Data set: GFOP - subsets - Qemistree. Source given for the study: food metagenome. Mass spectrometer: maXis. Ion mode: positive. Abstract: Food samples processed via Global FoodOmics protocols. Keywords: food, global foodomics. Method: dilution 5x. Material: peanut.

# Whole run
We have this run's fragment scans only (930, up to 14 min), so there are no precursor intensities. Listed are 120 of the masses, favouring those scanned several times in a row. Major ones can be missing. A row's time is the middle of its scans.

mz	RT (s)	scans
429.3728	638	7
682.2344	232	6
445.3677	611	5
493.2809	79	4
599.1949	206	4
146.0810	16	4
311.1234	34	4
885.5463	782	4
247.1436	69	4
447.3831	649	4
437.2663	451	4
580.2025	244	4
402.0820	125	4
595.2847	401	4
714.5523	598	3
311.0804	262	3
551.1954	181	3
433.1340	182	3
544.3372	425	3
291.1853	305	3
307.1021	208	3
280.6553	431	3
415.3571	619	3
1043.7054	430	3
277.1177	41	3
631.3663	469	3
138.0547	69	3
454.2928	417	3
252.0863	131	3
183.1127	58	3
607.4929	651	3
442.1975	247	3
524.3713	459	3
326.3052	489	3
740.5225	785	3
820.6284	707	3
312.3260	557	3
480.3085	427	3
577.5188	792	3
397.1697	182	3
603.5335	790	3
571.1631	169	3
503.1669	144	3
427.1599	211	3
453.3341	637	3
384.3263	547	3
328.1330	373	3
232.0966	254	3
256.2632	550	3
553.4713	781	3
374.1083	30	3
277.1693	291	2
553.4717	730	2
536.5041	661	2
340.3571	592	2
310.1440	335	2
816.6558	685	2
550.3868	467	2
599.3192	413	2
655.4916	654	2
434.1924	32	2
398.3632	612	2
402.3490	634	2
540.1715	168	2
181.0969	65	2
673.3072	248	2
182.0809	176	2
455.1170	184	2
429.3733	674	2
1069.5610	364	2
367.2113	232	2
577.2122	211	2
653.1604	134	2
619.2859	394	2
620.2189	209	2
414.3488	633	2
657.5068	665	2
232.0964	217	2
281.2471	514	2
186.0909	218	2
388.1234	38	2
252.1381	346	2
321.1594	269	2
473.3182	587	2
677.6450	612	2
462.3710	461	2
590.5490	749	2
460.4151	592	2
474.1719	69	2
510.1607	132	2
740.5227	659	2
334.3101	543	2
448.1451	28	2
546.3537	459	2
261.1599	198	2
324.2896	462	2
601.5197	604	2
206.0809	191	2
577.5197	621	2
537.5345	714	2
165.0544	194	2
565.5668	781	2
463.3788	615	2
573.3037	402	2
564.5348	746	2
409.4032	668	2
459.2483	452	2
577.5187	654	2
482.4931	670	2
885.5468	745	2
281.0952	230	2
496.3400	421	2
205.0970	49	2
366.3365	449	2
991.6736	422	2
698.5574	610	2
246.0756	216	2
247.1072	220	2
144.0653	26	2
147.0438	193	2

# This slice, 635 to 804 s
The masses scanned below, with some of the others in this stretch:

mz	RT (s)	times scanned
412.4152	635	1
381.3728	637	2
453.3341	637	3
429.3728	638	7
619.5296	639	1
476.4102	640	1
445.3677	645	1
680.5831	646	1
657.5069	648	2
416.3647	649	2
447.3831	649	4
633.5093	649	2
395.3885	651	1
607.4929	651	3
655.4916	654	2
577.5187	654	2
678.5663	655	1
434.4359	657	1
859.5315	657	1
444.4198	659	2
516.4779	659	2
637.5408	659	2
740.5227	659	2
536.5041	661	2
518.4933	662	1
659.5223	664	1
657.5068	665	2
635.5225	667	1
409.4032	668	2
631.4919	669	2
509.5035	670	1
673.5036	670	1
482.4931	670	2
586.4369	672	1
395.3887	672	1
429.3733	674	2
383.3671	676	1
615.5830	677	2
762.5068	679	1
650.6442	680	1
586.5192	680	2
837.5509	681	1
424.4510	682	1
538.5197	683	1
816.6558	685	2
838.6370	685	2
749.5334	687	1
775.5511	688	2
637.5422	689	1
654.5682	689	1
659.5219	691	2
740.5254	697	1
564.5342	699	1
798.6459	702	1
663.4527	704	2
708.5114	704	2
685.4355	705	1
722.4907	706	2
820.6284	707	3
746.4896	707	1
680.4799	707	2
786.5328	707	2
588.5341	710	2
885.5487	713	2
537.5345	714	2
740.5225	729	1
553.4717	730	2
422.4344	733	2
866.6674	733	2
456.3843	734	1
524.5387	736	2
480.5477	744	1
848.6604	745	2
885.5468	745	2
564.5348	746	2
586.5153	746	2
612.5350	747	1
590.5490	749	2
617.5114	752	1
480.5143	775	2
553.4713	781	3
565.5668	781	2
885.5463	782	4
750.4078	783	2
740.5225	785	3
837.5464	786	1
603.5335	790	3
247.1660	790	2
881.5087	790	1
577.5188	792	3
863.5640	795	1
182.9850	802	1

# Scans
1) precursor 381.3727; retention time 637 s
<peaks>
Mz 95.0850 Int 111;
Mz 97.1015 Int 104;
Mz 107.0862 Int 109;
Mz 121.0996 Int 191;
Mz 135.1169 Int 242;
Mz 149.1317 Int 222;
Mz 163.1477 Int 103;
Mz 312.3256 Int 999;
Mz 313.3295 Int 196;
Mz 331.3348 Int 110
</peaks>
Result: Ion formula probably C25H49O2+. Much of the strong signal is not assigned to this ion.

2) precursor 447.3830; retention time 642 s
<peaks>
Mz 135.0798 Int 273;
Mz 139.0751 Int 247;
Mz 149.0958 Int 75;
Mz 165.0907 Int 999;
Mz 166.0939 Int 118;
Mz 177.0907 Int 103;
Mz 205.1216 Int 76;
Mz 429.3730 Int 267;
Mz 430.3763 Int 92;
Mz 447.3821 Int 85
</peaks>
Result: Ion formula C29H51O3+; adduct and structure open. Estimated probability 1.00. Likely class: Prenol lipids.
Fragment ions:
135.0798 C9H11O+
139.0751 C8H11O2+
149.0958 C10H13O+
165.0907 C10H13O2+
177.0907 C11H13O2+
205.1216 C13H17O2+
429.3730 C29H49O2+
447.3821 precursor

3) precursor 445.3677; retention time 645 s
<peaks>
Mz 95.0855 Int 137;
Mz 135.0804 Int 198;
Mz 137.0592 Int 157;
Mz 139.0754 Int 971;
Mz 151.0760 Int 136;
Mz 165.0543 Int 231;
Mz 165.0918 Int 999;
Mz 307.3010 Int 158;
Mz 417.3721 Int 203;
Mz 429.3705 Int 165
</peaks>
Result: Ion formula C29H49O3+; adduct and structure open. Estimated probability 0.98.
Fragment ions:
95.0855 C7H11+
135.0804 C9H11O+
137.0592 C8H9O2+
139.0754 C8H11O2+
151.0760 C9H11O2+
165.0543 C9H9O3+
165.0918 C10H13O2+
307.3010 C21H39O+
417.3721 C28H49O2+
Possible structures for C29H48O3 [M+H]+ (probability):
Cc1c(C)c2c(c(C=O)c1O)CCC(C)(CCCC(C)CCCC(C)CCCC(C)C)O2: 8%
CC(=CCC1=C(C)C(=O)C2(C)OC2(C)C1=O)CCCC(C)CCCC(C)CCCC(C)C: 4%
none of these: 88%

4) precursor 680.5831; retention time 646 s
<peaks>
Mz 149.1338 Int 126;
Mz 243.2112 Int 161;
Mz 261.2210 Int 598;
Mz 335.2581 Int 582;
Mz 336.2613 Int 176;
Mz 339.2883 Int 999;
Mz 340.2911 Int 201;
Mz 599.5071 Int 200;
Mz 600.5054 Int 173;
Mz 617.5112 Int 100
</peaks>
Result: No confident formula. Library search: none.

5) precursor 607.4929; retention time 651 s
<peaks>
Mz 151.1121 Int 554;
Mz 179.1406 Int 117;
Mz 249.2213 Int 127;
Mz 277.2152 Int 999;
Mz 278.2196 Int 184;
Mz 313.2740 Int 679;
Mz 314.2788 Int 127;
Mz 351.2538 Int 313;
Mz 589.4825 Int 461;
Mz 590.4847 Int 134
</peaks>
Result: Ion formula probably C37H67O6+.
Fragment ions:
151.1121 C10H15O+
249.2213 C17H29O+
277.2152 C18H29O2+
313.2740 C19H37O3+
351.2538 C21H35O4+
589.4825 C37H65O5+

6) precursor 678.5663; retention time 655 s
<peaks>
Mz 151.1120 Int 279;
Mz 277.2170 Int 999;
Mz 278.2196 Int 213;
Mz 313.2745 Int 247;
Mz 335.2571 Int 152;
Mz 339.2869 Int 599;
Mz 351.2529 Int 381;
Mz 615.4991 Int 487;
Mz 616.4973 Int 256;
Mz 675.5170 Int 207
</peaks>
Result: Ion formula C41H76NO6+; adduct and structure open. Estimated probability 0.91.
Fragment ions:
151.1120 C10H15O+
277.2170 C18H29O2+
313.2745 C19H37O3+
335.2571 C21H35O3+
351.2529 C21H35O4+
615.4991 C39H67O5+

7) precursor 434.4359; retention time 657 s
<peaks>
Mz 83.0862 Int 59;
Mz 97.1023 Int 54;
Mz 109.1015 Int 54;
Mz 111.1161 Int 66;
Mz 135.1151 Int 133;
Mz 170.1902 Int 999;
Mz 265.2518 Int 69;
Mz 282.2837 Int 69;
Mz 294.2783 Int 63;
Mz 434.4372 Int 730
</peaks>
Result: Ion formula probably C29H56NO+. Estimated probability 0.75.
Fragment ions:
83.0862 C6H11+
109.1015 C8H13+
111.1161 C8H15+
170.1902 C11H24N+
265.2518 C18H33O+
294.2783 C19H36NO+
434.4372 precursor

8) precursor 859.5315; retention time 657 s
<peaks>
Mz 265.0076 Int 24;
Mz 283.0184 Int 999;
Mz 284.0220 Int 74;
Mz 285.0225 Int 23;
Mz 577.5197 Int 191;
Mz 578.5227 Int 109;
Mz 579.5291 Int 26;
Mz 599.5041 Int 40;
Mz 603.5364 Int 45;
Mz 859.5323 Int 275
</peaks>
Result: Ion C43H81NaO13P+, likely [M+Na]+ of C43H81O13P; structure open. Estimated probability 0.97. Likely class: Glycerophospholipids.
Fragment ions:
283.0184 C6H13NaO9P+
577.5197 C37H69O4+
603.5364 C39H71O4+
859.5323 precursor

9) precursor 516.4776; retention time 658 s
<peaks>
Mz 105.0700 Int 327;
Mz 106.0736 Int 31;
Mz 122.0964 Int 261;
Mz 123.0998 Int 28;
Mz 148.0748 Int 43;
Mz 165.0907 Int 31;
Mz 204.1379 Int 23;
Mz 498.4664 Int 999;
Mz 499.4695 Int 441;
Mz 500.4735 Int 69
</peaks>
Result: Ion C34H62NO2+, likely [M+H]+ of C34H61NO2; structure open. Estimated probability 0.98. Likely class: Fatty Acyls.
Fragment ions:
105.0700 C8H9+
122.0964 C8H12N+
148.0748 C9H10NO+
498.4664 C34H60NO+

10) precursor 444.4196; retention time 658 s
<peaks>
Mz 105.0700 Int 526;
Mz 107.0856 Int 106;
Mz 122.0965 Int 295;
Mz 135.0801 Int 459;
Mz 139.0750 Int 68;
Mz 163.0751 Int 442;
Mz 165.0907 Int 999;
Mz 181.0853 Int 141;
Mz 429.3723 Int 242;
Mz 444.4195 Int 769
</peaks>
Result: Ion formula C30H54NO+; adduct and structure open. A better scan would help confirm this.

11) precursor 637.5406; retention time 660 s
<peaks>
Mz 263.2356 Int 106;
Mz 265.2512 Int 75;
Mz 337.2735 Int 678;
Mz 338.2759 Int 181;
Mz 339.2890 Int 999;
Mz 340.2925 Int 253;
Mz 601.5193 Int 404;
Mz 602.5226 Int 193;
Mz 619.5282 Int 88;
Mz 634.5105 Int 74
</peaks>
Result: Ion formula probably C39H73O6+.
Fragment ions:
337.2735 C21H37O3+
339.2890 C21H39O3+
601.5193 C39H69O4+
619.5282 C39H71O5+

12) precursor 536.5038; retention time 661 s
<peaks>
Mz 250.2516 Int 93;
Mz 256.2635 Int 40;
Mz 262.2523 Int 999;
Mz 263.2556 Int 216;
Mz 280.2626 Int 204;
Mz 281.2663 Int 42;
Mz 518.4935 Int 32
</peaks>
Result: Ion C34H66NO3+, likely [M+H]+ of C34H65NO3; structure open. Estimated probability 0.96. Likely class: Sphingolipids.
Fragment ions:
262.2523 C18H32N+
280.2626 C18H34NO+

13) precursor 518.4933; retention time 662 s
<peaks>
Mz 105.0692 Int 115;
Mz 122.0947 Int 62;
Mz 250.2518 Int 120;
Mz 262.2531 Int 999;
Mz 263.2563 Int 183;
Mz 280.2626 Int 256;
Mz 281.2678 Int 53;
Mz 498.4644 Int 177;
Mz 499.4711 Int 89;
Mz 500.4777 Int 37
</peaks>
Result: Comes out with scan 12, and the two masses fit one molecule, C34H65NO3, as [M+H]+ there and [M+H-H2O]+ here. So this ion is probably C34H64NO2+.
Fragment ions:
105.0692 C8H9+
250.2518 C17H32N+
262.2531 C18H32N+
280.2626 C18H34NO+

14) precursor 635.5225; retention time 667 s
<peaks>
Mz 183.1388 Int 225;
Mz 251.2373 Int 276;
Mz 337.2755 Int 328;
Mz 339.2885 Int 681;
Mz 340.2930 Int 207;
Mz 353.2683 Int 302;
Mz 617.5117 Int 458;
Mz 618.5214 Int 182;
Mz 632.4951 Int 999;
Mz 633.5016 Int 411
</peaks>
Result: Ion formula C39H71O6+; adduct and structure open. Estimated probability 0.99.
Fragment ions:
183.1388 C11H19O2+
251.2373 C17H31O+
339.2885 C21H39O3+
353.2683 C21H37O4+
617.5117 C39H69O5+
618.5214 C39H70O5+•

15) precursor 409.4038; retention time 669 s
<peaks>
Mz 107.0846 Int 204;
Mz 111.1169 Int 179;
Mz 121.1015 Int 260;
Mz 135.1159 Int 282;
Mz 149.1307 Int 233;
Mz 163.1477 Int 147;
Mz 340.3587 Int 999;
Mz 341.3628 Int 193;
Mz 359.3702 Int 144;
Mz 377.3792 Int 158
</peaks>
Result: Neutral losses: CH4O to 377.3792. Fragments with one fitting formula: 163.1477 C12H19+, 121.1015 C9H13+, 111.1169 C8H15+. No confident formula. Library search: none.

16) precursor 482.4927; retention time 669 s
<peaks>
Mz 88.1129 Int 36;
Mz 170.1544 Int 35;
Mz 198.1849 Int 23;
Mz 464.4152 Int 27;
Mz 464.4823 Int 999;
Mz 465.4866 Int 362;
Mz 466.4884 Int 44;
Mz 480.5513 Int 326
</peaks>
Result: Ion formula C31H64NO2+; adduct and structure open. Estimated probability 0.95.
Fragment ions:
464.4823 C31H62NO+

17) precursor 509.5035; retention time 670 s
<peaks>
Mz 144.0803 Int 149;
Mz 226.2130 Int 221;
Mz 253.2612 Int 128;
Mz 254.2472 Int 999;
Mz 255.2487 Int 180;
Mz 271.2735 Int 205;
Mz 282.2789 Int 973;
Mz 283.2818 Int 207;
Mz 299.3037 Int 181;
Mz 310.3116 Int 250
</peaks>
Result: Ion C32H65N2O2+, likely [M+H]+ of C32H64N2O2; structure open. Estimated probability 0.94. Likely class: Fatty Acyls.
Fragment ions:
254.2472 C16H32NO+
271.2735 C16H35N2O+
282.2789 C18H36NO+
310.3116 C20H40NO+
Possible structures for C32H64N2O2 [M+H]+ (probability):
N-[2-(tetradecanoylamino)ethyl]hexadecanamide, CCCCCCCCCCCCCCCC(=O)NCCNC(=O)CCCCCCCCCCCCC: 50%
none of these: 50%

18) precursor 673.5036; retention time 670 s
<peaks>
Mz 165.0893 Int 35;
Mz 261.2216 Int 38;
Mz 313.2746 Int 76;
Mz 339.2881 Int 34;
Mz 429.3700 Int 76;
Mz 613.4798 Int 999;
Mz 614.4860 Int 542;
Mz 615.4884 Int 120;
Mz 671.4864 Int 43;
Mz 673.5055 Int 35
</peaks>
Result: Ion formula probably C39H70NaO7+.
Fragment ions:
313.2746 C19H37O3+
429.3700 C27H50NaO2+
613.4798 C37H66NaO5+
614.4860 C37H67NaO5+•
673.5055 precursor

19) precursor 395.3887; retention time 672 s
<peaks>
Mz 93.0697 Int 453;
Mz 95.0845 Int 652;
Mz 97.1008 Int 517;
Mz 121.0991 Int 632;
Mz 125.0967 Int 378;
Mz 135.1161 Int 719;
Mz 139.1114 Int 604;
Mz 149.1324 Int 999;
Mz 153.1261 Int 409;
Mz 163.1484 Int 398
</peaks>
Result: Ion formula probably C26H51O2+. Estimated probability 0.70.
Fragment ions:
93.0697 C7H9+
97.1008 C7H13+
125.0967 C8H13O+
135.1161 C10H15+
139.1114 C9H15O+
149.1324 C11H17+
163.1484 C12H19+

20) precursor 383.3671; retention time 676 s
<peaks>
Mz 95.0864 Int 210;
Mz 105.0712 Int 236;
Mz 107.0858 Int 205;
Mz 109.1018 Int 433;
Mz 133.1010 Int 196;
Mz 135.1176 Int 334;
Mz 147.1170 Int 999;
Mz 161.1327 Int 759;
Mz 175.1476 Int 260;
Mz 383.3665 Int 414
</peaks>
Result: Ion formula C28H47+; adduct and structure open. Estimated probability 1.00. Likely class: Steroids and steroid derivatives.
Fragment ions:
95.0864 C7H11+
107.0858 C8H11+
109.1018 C8H13+
133.1010 C10H13+
135.1176 C10H15+
147.1170 C11H15+
161.1327 C12H17+
175.1476 C13H19+
383.3665 precursor
Possible structures (probability):
Campesterol, CC(C)C(C)CCC(C)C1CCC2C3CC=C4CC(O)CCC4(C)C3CCC12C as [M+H-H2O]+: 26%
6alpha-hydroxycampestanol, CC(C)C(C)CCC(C)C1CCC2C3CC(O)C4CC(O)CCC4(C)C3CCC12C as [M+H-2H2O]+: 4%
none of these: 70%

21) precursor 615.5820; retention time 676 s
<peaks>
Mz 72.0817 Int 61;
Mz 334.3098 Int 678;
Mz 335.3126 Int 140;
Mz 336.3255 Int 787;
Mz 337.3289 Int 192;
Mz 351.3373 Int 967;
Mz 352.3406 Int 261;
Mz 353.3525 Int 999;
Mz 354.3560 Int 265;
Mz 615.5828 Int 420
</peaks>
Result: Ion C40H75N2O2+, likely [M+H]+ of C40H74N2O2; structure open. Estimated probability 0.96. Likely class: Fatty Acyls.
Fragment ions:
72.0817 C4H10N+
334.3098 C22H40NO+
336.3255 C22H42NO+
351.3373 C22H43N2O+
353.3525 C22H45N2O+
615.5828 precursor
Possible structures for C40H74N2O2 [M+H]+ (probability):
CCCCCC=CCC=CCCCCCCCC(=O)NCCCCNC(=O)CCCCCCCC=CCCCCCCCC (in silico): 18%
CCCCCC=CCC=CCCCCCCCC(=O)NCC(C)CNC(=O)CCCCCCCC=CCCCCCCCC (in silico): 5%
none of these: 77%

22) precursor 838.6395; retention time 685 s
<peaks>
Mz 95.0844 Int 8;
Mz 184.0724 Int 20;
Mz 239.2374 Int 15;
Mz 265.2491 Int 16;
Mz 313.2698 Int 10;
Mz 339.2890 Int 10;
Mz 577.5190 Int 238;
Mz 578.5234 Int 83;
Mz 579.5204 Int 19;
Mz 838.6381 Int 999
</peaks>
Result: Tentatively the lipid HexCer 40:1;O4 (C46H89NO10, [M+Na]+). Another ion of the same compound would help confirm this. Estimated probability 0.62.
Fragment ions:
239.2374 C16H31O+
265.2491 C16H34NaO+
339.2890 C21H39O3+
838.6381 precursor

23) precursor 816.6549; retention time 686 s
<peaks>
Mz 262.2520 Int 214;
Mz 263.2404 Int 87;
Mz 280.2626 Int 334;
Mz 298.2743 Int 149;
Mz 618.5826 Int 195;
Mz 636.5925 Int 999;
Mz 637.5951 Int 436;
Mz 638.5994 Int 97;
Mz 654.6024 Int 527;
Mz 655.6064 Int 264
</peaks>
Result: Elutes with scan 22, and the two masses fit one molecule, C46H89NO10, as [M+Na]+ there and [M+H]+ here. Tentatively the lipid HexCer 40:1;O4 (C46H89NO10, [M+H]+). Estimated probability 0.67.
Fragment ions:
262.2520 C18H32N+
280.2626 C18H34NO+
298.2743 C18H36NO2+
618.5826 C40H76NO3+
636.5925 C40H78NO4+
654.6024 C40H80NO5+

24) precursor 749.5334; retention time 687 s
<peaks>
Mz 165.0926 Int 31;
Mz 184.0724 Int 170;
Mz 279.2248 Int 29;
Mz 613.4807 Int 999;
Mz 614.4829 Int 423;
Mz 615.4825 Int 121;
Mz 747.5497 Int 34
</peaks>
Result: Tentative formulas, best first: C40H78O10P+ 0.67. The first would be C40H77O10P as [M+H]+. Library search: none.

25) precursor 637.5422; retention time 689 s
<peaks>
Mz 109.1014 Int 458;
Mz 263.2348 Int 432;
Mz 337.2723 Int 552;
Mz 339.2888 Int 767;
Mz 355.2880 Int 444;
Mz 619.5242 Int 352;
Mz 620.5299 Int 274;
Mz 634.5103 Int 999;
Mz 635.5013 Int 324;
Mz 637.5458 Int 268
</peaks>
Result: Ion formula C39H73O6+; adduct and structure open.

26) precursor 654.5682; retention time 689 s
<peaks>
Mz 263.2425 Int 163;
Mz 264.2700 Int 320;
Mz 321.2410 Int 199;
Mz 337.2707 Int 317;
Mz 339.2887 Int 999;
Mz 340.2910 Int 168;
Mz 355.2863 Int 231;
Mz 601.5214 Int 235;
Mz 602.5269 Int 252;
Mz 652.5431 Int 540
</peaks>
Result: Ion formula probably C39H76NO6+. Another ion of the same compound would help confirm this. Estimated probability 0.73.
Fragment ions:
321.2410 C20H33O3+
339.2887 C21H39O3+
355.2863 C24H37NO+•
601.5214 C39H69O4+
602.5269 C39H70O4+•

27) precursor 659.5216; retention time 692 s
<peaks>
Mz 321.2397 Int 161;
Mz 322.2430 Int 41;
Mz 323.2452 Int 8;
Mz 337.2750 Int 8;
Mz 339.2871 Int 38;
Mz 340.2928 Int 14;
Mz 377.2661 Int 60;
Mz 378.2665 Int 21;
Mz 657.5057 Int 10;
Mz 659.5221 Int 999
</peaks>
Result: Ion C39H72NaO6+, likely [M+Na]+ of C39H72O6; structure open. Estimated probability 0.96. Likely class: Glycerolipids.
Fragment ions:
321.2397 C18H34NaO3+
337.2750 C21H37O3+
339.2871 C19H40NaO3+
377.2661 C21H38NaO4+
659.5221 precursor
Possible structures for C39H72O6 [M+Na]+ (probability):
CCCCCCC(O)CC=CCCCCCCCC(=O)OCCCOC(=O)CCCCCCCC=CCC(O)CCCCCC: 11%
CCCCCCC(O)CC=CCCCCCCCC(=O)OCC(C)OC(=O)CCCCCCCC=CCC(O)CCCCCC: 6%
none of these: 83%

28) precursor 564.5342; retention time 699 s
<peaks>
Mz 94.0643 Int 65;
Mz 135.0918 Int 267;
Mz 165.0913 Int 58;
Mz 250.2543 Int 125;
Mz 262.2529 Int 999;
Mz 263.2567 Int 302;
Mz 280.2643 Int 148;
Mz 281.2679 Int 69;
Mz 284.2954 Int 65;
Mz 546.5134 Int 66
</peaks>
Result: Tentatively the lipid Cer 36:2;O2 (C36H69NO3, [M+H]+). A better scan would help confirm this. Estimated probability 0.56.
Fragment ions:
94.0643 C6H8N+
165.0913 C10H13O2+
262.2529 C18H32N+
280.2643 C18H34NO+
284.2954 C18H38NO+

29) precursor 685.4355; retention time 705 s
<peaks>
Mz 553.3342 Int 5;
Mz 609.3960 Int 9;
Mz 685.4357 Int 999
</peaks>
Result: Ion formula probably C42H63NaO4P+. Another ion of the same compound would help confirm this.

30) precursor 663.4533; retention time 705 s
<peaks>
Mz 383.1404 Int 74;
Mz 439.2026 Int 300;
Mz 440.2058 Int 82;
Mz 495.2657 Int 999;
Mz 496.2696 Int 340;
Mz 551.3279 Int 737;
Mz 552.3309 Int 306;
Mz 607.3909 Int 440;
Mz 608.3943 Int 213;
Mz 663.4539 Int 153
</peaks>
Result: [M+H]+ of Tris(2,4-di-tert-butylphenyl)phosphate (C42H63O4P); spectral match. CC(C)(C)c1ccc(OP(=O)(Oc2ccc(C(C)(C)C)cc2C(C)(C)C)Oc2ccc(C(C)(C)C)cc2C(C)(C)C)c(C(C)(C)C)c1. (Organic acids and derivatives / Organic phosphoric acids and derivatives).
Fragment ions:
383.1404 C22H24O4P+
439.2026 C26H32O4P+
495.2657 C30H40O4P+
551.3279 C34H48O4P+
607.3909 C38H56O4P+
663.4539 precursor

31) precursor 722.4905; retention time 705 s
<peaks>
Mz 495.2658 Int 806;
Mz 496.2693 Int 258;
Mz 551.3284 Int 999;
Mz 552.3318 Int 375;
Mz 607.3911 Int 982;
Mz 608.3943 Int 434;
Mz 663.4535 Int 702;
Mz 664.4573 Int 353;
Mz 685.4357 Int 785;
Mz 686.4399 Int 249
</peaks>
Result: No confident formula. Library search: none.

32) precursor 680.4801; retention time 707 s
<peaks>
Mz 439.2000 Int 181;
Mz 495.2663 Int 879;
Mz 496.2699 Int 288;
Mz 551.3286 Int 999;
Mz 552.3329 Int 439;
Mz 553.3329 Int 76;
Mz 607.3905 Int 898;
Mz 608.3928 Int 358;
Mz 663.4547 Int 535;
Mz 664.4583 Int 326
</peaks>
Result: Comes out with scan 30, and together they fit one molecule, C42H63O4P, as [M+H]+ there and [M+NH4]+ here. Likely Tris(2,4-di-tert-butylphenyl)phosphate, CC(C)(C)c1ccc(OP(=O)(Oc2ccc(C(C)(C)C)cc2C(C)(C)C)Oc2ccc(C(C)(C)C)cc2C(C)(C)C)c(C(C)(C)C)c1 (C42H63O4P, [M+NH4]+). Estimated probability 0.80. Likely class: Organic phosphoric acids and derivatives.
Fragment ions:
495.2663 C30H40O4P+
551.3286 C34H48O4P+
607.3905 C38H56O4P+
663.4547 C42H64O4P+
Possible structures for C42H63O4P [M+NH4]+ (probability):
Tris(2,4-di-tert-butylphenyl)phosphate, CC(C)(C)c1ccc(OP(=O)(Oc2ccc(C(C)(C)C)cc2C(C)(C)C)Oc2ccc(C(C)(C)C)cc2C(C)(C)C)c(C(C)(C)C)c1: 80%
none of these: 20%

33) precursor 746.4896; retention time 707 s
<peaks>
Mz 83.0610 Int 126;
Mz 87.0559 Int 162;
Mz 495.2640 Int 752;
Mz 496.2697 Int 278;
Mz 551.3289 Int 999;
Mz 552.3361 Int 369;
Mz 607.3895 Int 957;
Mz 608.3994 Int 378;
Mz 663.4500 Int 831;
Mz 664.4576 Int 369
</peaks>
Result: Fragments with one fitting formula: 87.0559 C3H7N2O+, 83.0610 C4H7N2+. No confident formula. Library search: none.

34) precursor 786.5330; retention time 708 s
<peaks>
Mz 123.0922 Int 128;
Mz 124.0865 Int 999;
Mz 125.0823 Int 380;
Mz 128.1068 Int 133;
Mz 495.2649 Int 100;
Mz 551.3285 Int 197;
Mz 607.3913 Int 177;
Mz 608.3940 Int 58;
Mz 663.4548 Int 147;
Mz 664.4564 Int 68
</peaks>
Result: Fragments with one fitting formula: 125.0823 C5H9N4+, 124.0865 C6H10N3+, 123.0922 C7H11N2+. No confident formula. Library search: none.

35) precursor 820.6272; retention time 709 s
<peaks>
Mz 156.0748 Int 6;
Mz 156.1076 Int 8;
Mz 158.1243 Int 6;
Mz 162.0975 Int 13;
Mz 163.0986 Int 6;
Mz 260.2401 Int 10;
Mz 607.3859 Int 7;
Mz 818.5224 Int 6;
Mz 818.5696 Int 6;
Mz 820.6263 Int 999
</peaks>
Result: Ion formula probably C46H87NNaO9+. Another ion of the same compound would help confirm this.

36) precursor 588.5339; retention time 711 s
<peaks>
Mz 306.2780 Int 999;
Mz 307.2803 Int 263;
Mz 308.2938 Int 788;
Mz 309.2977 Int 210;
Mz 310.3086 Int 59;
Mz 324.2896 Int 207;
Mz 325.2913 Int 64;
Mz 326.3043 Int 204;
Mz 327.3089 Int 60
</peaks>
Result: Ion C38H70NO3+, likely [M+H]+ of C38H69NO3; structure open. Estimated probability 0.84.
Fragment ions:
306.2780 C20H36NO+
308.2938 C20H38NO+
324.2896 C20H38NO2+
326.3043 C20H40NO2+
Possible structures for C38H69NO3 [M+H]+ (probability):
CCCCCC=CCC=CCCCCCCCC(=O)NCCOC(=O)CCCCCCCC=CCCCCCCCC (in silico): 14%
none of these: 86%

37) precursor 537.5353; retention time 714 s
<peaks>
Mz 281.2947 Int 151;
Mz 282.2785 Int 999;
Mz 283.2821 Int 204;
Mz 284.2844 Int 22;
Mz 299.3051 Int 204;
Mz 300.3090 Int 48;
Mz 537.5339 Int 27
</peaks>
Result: Tentatively N-[2-(hexadecanoylamino)ethyl]hexadecanamide, CCCCCCCCCCCCCCCC(=O)NCCNC(=O)CCCCCCCCCCCCCCC or a related isomer (C34H68N2O2, [M+H]+). Estimated probability 0.68. Likely class: Fatty Acyls.
Fragment ions:
281.2947 C18H37N2+
282.2785 C18H36NO+
299.3051 C18H39N2O+
537.5339 precursor

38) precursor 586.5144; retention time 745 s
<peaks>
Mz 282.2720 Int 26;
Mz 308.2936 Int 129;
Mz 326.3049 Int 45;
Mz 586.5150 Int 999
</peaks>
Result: Ion C36H69NNaO3+, likely [M+Na]+ of C36H69NO3; structure open. Another ion of the same compound would help confirm this. Estimated probability 0.72.
Fragment ions:
326.3049 C20H40NO2+
586.5150 precursor

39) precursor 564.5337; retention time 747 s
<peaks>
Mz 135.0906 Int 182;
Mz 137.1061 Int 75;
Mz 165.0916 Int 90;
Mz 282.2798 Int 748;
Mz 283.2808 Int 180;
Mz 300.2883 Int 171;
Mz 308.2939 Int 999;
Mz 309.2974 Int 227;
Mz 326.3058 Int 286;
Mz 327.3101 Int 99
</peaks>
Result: Appears at about the same time as scan 38, and together they fit one molecule, C36H69NO3, as [M+Na]+ there and [M+H]+ here. That would make the ion C36H70NO3+.
Fragment ions:
165.0916 C10H13O2+
282.2798 C18H36NO+
308.2939 C20H38NO+
326.3058 C20H40NO2+
Possible structures for C36H69NO3 [M+H]+ (probability):
CCCCCCCCC=CCCCCCCCC(=O)OCCNC(=O)CCCCCCCCCCCCCCC (in silico): 10%
CCCCCCCCC=CCCCCCCCC(=O)NCCOC(=O)CCCCCCCCCCCCCCC (in silico): 9%
N-hexadecanoyl-N-(2-hydroxyethyl)octadec-9-enamide, CCCCCCCCC=CCCCCCCCC(=O)N(CCO)C(=O)CCCCCCCCCCCCCCC: 5%
none of these: 76%

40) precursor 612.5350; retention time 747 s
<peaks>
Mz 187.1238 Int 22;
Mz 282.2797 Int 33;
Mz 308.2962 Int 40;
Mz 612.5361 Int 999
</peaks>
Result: Tentatively 2-[(9Z)-octadecenoylamino]ethyl (9Z)-octadecenoate, CCCCCCCCC=CCCCCCCCC(=O)NCCOC(=O)CCCCCCCC=CCCCCCCCC or a related isomer (C38H71NO3, [M+Na]+). Estimated probability 0.51. Likely class: Fatty Acyls. Another ion of the same compound would help confirm this.
Fragment ions:
282.2797 C18H36NO+
308.2962 C20H38NO+
612.5361 precursor

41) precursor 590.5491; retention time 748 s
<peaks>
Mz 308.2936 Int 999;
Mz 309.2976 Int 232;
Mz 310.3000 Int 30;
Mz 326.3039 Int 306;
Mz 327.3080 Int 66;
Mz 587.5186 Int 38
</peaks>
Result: Tentatively 2-[(9Z)-octadecenoylamino]ethyl (9Z)-octadecenoate, CCCCCCCCC=CCCCCCCCC(=O)NCCOC(=O)CCCCCCCC=CCCCCCCCC or a related isomer (C38H71NO3, [M+H]+). Estimated probability 0.61. Likely class: Fatty Acyls.
Fragment ions:
308.2936 C20H38NO+
326.3039 C20H40NO2+

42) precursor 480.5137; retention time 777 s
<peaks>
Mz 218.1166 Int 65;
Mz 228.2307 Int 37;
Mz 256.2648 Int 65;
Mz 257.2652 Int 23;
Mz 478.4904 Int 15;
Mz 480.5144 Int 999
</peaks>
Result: Ion formula probably C32H66NO+.

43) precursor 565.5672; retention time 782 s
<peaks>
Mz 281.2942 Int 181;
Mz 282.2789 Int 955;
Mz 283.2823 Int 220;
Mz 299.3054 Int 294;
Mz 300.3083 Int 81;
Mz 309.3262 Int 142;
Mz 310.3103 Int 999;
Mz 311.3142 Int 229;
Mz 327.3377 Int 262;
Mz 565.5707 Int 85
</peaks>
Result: Tentatively N-[2-(hexadecanoylamino)ethyl]octadecanamide, CCCCCCCCCCCCCCCCCC(=O)NCCNC(=O)CCCCCCCCCCCCCCC or a related isomer (C36H72N2O2, [M+H]+). Estimated probability 0.63. Likely class: Fatty Acyls.
Fragment ions:
281.2942 C18H37N2+
282.2789 C18H36NO+
299.3054 C18H39N2O+
309.3262 C20H41N2+
310.3103 C20H40NO+
327.3377 C20H43N2O+
565.5707 precursor

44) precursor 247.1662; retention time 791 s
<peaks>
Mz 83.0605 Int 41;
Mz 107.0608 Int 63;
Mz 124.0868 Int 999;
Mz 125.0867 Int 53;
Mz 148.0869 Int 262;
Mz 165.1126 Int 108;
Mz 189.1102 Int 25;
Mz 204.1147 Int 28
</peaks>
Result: Ion formula probably C12H19N6+. Estimated probability 0.74.
Fragment ions:
83.0605 C4H7N2+
107.0608 C6H7N2+
124.0868 C6H10N3+
148.0869 C8H10N3+
165.1126 C8H13N4+

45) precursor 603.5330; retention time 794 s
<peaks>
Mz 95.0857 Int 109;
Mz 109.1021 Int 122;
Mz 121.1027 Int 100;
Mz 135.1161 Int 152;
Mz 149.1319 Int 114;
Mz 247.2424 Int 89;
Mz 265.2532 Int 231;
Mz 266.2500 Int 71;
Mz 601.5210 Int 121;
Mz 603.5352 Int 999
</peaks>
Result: Ion C39H71O4+, likely [M+H-H2O]+ of C39H72O5; structure open. Estimated probability 0.95. Likely class: Glycerolipids.
Fragment ions:
95.0857 C7H11+
109.1021 C8H13+
135.1161 C10H15+
149.1319 C11H17+
247.2424 C18H31+
265.2532 C18H33O+
603.5352 precursor

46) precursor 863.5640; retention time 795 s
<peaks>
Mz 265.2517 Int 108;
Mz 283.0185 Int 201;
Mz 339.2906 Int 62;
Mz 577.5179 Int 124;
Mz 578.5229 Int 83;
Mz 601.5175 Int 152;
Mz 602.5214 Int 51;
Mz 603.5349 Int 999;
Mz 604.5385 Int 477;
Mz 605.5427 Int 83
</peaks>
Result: Ion C45H84O13P+, likely [M+H]+ of C45H83O13P; structure open. Estimated probability 0.81.
Fragment ions:
265.2517 C18H33O+
339.2906 C21H39O3+
577.5179 C37H69O4+
601.5175 C39H69O4+
603.5349 C39H71O4+

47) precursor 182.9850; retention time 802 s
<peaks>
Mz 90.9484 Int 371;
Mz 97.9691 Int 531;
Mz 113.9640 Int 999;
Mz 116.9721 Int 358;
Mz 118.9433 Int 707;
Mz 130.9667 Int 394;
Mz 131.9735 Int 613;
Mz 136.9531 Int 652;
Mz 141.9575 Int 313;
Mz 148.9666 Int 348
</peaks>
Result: Reads as inorganic or metal-containing ion. Estimated probability 0.80.

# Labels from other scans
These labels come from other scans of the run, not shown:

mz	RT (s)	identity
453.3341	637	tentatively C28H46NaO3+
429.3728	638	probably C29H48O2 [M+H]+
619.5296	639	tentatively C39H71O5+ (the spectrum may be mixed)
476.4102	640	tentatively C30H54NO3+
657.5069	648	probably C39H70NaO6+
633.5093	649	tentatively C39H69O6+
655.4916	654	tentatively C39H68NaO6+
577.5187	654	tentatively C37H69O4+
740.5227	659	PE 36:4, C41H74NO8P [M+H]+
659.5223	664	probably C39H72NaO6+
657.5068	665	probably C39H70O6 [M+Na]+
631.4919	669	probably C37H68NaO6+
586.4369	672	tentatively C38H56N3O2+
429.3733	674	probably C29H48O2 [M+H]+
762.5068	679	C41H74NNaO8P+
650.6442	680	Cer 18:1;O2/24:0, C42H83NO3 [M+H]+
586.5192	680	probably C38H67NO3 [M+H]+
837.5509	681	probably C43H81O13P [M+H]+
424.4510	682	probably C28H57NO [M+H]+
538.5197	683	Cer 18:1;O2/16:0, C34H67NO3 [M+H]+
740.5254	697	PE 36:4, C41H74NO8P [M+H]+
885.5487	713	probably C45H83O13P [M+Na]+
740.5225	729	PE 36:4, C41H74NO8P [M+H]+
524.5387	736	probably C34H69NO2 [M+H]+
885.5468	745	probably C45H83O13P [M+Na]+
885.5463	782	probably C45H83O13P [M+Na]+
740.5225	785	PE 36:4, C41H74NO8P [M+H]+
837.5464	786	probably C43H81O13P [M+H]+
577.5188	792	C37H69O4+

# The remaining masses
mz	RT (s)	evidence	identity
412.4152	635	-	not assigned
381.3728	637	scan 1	tentatively C25H49O2+ (the spectrum may be mixed)
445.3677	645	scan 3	C29H49O3+
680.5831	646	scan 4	not assigned
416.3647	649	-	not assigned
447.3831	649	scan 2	C29H51O3+
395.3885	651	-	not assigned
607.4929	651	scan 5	tentatively C37H67O6+
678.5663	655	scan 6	C41H76NO6+
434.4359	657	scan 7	tentatively C29H56NO+
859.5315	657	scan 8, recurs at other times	probably C43H81O13P [M+Na]+ (perhaps background, or a peak's tail)
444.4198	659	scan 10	probably C30H54NO+
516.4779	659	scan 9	probably C34H61NO2 [M+H]+
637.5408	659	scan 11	tentatively C39H73O6+
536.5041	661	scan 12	probably C34H65NO3 [M+H]+
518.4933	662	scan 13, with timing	probably [M+H-H2O]+ of the molecule that gives 536.5041 (C34H65NO3)
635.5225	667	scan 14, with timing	probably [M+H]+ of the molecule that gives 657.5068 (C39H70O6)
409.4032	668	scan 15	not assigned
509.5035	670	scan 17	probably C32H64N2O2 [M+H]+
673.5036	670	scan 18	tentatively C39H70NaO7+
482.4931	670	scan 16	C31H64NO2+
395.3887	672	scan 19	tentatively C26H51O2+
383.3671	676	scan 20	C28H47+
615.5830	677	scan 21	probably C40H74N2O2 [M+H]+
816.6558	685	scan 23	tentatively HexCer 40:1;O4, C46H89NO10 [M+H]+
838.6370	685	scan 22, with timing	probably [M+Na]+ of the molecule that gives 816.6558 (tentatively HexCer 40:1;O4)
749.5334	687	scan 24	not assigned
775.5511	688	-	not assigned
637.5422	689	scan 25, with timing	probably [M+H]+ of the molecule that gives 659.5219 (C39H72O6)
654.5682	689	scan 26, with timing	probably [M+NH4]+ of the molecule that gives 659.5219 (C39H72O6)
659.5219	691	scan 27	probably C39H72O6 [M+Na]+
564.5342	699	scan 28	tentatively Cer 36:2;O2, C36H69NO3 [M+H]+
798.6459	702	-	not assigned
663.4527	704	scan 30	putatively Tris(2,4-di-tert-butylphenyl)phosphate, C42H63O4P [M+H]+, usually a lab contaminant
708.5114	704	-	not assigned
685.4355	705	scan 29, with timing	probably [M+Na]+ of the molecule that gives 663.4527 (putatively Tris(2,4-di-tert-butylphenyl)phosphate), usually a lab contaminant
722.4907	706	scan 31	not assigned
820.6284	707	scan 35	tentatively C46H87NNaO9+
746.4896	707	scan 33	not assigned
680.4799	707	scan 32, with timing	probably [M+NH4]+ of the molecule that gives 663.4527 (putatively Tris(2,4-di-tert-butylphenyl)phosphate), usually a lab contaminant
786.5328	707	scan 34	not assigned
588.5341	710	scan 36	probably C38H69NO3 [M+H]+
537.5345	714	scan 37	tentatively N-[2-(hexadecanoylamino)ethyl]hexadecanamide or an isomer, C34H68N2O2 [M+H]+, usually a lab contaminant
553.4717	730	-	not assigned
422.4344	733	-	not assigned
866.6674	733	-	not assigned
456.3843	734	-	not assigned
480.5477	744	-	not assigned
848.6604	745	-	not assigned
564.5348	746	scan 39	probably C36H69NO3 [M+H]+
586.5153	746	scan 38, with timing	probably [M+Na]+ of the molecule that gives 564.5348 (C36H69NO3)
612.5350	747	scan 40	tentatively 2-[(9Z)-octadecenoylamino]ethyl (9Z)-octadecenoate or an isomer, C38H71NO3 [M+Na]+
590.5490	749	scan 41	tentatively 2-[(9Z)-octadecenoylamino]ethyl (9Z)-octadecenoate or an isomer, C38H71NO3 [M+H]+
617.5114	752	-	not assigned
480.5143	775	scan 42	tentatively C32H66NO+
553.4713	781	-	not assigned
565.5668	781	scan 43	tentatively N-[2-(hexadecanoylamino)ethyl]octadecanamide or an isomer, C36H72N2O2 [M+H]+, usually a lab contaminant
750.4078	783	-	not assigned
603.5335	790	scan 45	probably C39H72O5 [M+H-H2O]+
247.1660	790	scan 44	tentatively C12H19N6+
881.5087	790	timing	probably [M+2Na-H]+ of the molecule that gives 837.5464 (C43H81O13P)
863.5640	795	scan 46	probably C45H83O13P [M+H]+
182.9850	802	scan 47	probably an inorganic or metal-containing ion

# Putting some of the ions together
- At 661 s, 2 masses probably come from one molecule, C34H65NO3: 536.5041 [M+H]+ and 518.4933 [M+H-H2O]+.
- At 665 s, 2 masses probably come from one molecule, C39H70O6: 657.5068 [M+Na]+ and 635.5225 [M+H]+.
- At 685 s, 2 masses probably come from one molecule, tentatively HexCer 40:1;O4 (C46H89NO10): 816.6558 [M+H]+ and 838.6370 [M+Na]+.
- At 691 s, 3 masses probably come from one molecule, C39H72O6: 659.5219 [M+Na]+, 637.5422 [M+H]+ and 654.5682 [M+NH4]+.
- At 704 s, 3 masses probably come from one molecule, putatively Tris(2,4-di-tert-butylphenyl)phosphate (C42H63O4P), usually a lab contaminant: 663.4527 [M+H]+, 685.4355 [M+Na]+ and 680.4799 [M+NH4]+.
- At 746 s, 2 masses probably come from one molecule, C36H69NO3: 564.5348 [M+H]+ and 586.5153 [M+Na]+.
- At 786 s, 2 masses probably come from one molecule, C43H81O13P: 837.5464 [M+H]+ and 881.5087 [M+2Na-H]+.